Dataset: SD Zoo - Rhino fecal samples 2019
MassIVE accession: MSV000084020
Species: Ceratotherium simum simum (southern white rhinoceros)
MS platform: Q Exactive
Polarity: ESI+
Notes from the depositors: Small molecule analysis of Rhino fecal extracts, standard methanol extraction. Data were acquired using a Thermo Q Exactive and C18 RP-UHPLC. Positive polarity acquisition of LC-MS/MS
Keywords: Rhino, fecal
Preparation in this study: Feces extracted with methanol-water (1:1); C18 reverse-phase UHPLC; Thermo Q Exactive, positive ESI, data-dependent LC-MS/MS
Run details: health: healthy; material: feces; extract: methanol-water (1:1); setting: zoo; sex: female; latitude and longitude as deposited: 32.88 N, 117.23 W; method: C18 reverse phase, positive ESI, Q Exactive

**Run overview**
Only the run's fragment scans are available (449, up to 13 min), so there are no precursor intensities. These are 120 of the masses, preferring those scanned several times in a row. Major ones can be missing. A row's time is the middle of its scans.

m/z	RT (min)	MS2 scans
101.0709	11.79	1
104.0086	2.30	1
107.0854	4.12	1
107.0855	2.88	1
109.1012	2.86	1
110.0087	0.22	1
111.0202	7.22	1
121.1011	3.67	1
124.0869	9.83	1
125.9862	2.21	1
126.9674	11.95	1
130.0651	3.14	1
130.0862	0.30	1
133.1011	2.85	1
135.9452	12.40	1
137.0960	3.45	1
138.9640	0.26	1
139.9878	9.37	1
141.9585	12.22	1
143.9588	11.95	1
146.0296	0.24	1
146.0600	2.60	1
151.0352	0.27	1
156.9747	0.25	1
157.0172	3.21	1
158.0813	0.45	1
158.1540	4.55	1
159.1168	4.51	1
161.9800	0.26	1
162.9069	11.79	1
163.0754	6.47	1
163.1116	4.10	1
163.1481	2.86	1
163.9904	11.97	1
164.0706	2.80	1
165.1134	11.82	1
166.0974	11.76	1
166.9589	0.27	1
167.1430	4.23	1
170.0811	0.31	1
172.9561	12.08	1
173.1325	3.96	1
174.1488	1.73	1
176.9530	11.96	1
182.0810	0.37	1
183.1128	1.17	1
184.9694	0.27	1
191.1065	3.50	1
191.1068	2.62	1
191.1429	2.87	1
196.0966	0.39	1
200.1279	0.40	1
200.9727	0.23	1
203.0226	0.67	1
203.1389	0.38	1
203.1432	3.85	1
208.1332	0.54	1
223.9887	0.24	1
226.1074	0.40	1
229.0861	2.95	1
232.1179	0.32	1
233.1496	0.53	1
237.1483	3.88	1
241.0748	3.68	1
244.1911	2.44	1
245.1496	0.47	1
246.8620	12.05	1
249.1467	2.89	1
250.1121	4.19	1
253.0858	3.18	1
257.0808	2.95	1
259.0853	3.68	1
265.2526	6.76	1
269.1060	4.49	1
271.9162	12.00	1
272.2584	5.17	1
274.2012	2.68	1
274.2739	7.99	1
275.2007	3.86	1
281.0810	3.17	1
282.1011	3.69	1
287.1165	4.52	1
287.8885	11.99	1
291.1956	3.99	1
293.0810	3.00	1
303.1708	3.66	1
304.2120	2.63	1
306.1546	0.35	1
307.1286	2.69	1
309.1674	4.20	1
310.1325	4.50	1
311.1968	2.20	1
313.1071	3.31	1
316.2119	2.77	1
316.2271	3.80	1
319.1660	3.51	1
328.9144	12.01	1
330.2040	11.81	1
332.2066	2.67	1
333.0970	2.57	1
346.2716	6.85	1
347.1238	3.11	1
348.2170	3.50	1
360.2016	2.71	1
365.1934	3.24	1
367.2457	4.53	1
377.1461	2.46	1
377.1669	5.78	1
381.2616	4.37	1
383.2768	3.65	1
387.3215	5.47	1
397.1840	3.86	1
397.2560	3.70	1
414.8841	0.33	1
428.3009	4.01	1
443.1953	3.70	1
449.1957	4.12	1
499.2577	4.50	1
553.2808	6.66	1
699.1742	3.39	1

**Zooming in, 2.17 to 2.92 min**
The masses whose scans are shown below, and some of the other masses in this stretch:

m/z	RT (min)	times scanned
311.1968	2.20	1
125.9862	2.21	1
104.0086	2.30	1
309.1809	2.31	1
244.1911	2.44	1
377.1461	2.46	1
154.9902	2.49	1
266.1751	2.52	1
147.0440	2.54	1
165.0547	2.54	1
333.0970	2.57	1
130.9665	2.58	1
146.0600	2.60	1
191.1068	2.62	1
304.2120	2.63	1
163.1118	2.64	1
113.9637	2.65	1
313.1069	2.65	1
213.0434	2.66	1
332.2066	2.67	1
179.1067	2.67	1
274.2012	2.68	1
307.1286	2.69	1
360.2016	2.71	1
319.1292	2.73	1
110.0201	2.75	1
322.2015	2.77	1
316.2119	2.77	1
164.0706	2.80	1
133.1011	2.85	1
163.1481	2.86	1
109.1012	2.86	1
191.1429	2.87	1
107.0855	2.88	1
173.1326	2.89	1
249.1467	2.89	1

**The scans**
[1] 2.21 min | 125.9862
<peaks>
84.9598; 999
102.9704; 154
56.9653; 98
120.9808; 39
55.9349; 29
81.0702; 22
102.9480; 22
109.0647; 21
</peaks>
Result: Likely calcium adduct ion: CaC3H4NO2+.

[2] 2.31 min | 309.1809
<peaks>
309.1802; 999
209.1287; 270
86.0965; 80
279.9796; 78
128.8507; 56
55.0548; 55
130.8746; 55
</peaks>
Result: Ion C16H25N2O4+, likely [M+H]+ of C16H24N2O4; structure open.
Peaks:
  309.1802: precursor
  209.1287: C11H17N2O2+ (C5H8O2 lost)
  86.0965: C5H12N+
  55.0548: C4H7+
Possible structures for C16H24N2O4 [M+H]+ (probability):
  COCC(NC(=O)OC(C)(C)C)C(=O)NCc1ccccc1 9%
  CC=C(C)C(=O)OCC1=CCN2CCC(OC(=O)NCC)C12 4%
  other 87%

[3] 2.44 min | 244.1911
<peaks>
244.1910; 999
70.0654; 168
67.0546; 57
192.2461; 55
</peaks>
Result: Ion C13H26NO3+, likely [M+H]+ of C13H25NO3; structure open.
Peaks:
  244.1910: precursor
  70.0654: C4H8N+ (C9H18O3 lost)
  67.0546: C5H7+ (C8H19NO3 lost)
Possible structures for C13H25NO3 [M+H]+ (probability):
  tert-butyl 2-(3-hydroxypropyl)piperidine-1-carboxylate, CC(C)(C)OC(=O)N1CCCCC1CCCO 13%
  N-(2,2-dimethyloxan-4-yl)-N-(3-hydroxypropyl)propanamide, CCC(=O)N(CCCO)C1CCOC(C)(C)C1 5%
  other 82%

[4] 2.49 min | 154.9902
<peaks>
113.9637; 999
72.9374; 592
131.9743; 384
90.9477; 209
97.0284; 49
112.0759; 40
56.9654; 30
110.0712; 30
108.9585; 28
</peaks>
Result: Likely inorganic or metal-containing ion.

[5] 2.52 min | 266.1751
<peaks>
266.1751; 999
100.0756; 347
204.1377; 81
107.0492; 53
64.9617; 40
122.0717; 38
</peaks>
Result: Ion C15H24NO3+, likely [M+H]+ of C15H23NO3; structure open.
Peaks:
  266.1751: precursor
  204.1377: C13H18NO+ (C2H6O2 lost)
  122.0717: C8H10O+•
  107.0492: C7H7O+ (C8H17NO2 lost)
  100.0756: C5H10NO+ (C10H14O2 lost)

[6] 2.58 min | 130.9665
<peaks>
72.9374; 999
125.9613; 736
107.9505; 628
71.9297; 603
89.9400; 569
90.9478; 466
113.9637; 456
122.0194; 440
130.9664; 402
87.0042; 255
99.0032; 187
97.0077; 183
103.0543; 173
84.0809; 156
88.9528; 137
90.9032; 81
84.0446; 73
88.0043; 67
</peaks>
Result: Likely iron adduct ion: FeC2H5NO2+.

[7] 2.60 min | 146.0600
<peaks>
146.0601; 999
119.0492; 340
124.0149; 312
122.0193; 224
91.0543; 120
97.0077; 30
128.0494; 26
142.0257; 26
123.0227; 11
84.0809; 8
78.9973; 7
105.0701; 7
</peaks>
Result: Composition C9H8NO+; not identified further.

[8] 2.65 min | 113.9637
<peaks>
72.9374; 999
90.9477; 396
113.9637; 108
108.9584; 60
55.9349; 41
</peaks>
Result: Likely iron adduct ion: FeC2H4NO+.

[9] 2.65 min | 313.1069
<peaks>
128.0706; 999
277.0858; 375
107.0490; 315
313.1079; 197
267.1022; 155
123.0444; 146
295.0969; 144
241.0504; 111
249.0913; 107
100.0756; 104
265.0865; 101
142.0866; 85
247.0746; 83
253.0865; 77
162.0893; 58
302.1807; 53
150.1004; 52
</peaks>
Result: Composition C18H17O5+; not identified further.
Peaks:
  313.1079: precursor
  295.0969: C18H15O4+ (H2O lost)
  277.0858: C18H13O3+ (2 H2O lost)
  267.1022: C17H15O3+ (CH2O2 lost)
  265.0865: C17H13O3+ (CH4O2 lost)
  253.0865: C16H13O3+ (C2H4O2 lost)
  249.0913: C17H13O2+ (CH2O2 + H2O lost)
  247.0746: C17H11O2+
  241.0504: C14H9O4+ (C4H8O lost)
  123.0444: C7H7O2+ (C11H10O3 lost)
  107.0490: C7H7O+

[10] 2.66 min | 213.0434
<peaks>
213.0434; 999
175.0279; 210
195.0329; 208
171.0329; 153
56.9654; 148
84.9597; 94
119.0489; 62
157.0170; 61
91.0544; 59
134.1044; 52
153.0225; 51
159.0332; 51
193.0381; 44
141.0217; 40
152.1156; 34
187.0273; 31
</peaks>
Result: Likely calcium adduct ion: CaC8H13O4+.

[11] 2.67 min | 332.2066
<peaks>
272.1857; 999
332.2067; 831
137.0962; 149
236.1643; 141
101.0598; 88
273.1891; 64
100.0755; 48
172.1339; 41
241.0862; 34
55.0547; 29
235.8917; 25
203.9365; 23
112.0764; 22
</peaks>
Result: Ion C16H30NO6+, likely [M+H]+ of C16H29NO6; structure open.
Peaks:
  332.2067: precursor
  272.1857: C14H26NO4+ (C2H4O2 lost)
  236.1643: C14H22NO2+
  172.1339: C9H18NO2+ (C7H12O4 lost)
  137.0962: C9H13O+ (C7H17NO5 lost)
  101.0598: C5H9O2+
  100.0755: C5H10NO+

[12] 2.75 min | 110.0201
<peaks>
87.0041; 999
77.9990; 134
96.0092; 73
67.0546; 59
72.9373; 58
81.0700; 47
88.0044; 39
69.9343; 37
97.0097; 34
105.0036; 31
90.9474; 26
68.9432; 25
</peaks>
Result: Likely inorganic or metal-containing ion. This scan alone may not settle the call.

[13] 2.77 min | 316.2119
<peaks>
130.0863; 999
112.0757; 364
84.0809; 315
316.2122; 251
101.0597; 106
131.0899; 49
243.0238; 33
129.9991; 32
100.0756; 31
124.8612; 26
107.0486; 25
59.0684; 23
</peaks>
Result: Ion C16H30NO5+, likely [M+H]+ of C16H29NO5; structure open.
Peaks:
  316.2122: precursor
  130.0863: C6H12NO2+ (C10H18O3 lost)
  112.0757: C6H10NO+
  101.0597: C5H9O2+
  84.0809: C5H10N+

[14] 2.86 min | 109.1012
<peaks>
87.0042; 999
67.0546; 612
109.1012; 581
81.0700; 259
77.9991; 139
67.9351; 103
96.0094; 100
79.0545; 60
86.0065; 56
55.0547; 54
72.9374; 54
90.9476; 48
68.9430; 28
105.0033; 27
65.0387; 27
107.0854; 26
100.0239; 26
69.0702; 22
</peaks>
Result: Composition C8H13+; not identified further.

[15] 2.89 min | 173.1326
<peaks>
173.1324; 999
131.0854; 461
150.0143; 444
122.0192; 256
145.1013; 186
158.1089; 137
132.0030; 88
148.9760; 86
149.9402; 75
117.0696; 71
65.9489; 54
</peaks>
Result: Composition C13H17+; not identified further.

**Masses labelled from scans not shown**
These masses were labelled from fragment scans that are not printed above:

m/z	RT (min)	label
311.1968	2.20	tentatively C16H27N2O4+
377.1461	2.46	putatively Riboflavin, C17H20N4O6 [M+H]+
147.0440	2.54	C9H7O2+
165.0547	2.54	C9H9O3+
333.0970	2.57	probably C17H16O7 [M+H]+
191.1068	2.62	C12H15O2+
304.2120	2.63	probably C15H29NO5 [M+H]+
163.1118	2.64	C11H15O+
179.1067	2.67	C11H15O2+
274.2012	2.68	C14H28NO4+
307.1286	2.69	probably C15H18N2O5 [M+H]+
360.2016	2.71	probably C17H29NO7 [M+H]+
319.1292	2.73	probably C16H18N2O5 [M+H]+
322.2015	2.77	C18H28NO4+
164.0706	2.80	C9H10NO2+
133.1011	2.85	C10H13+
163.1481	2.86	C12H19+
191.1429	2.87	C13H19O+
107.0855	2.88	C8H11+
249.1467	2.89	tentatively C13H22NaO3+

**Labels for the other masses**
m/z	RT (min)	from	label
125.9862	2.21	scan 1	probably a calcium adduct ion
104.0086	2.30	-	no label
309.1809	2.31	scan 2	probably C16H24N2O4 [M+H]+
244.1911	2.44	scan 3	probably C13H25NO3 [M+H]+
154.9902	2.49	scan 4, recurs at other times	probably an inorganic or metal-containing ion (perhaps background, or a peak's tail)
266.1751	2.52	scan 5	probably C15H23NO3 [M+H]+
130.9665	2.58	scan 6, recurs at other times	probably an iron adduct ion (perhaps background, or a peak's tail)
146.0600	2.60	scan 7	probably C9H8NO+
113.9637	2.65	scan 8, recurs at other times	probably an iron adduct ion (perhaps background, or a peak's tail)
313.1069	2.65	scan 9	C18H17O5+
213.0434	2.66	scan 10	probably a calcium adduct ion
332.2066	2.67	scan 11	probably C16H29NO6 [M+H]+
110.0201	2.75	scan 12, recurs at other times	probably an inorganic or metal-containing ion (perhaps background, or a peak's tail)
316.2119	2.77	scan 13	probably C16H29NO5 [M+H]+
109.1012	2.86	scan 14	probably C8H13+
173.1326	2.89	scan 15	probably C13H17+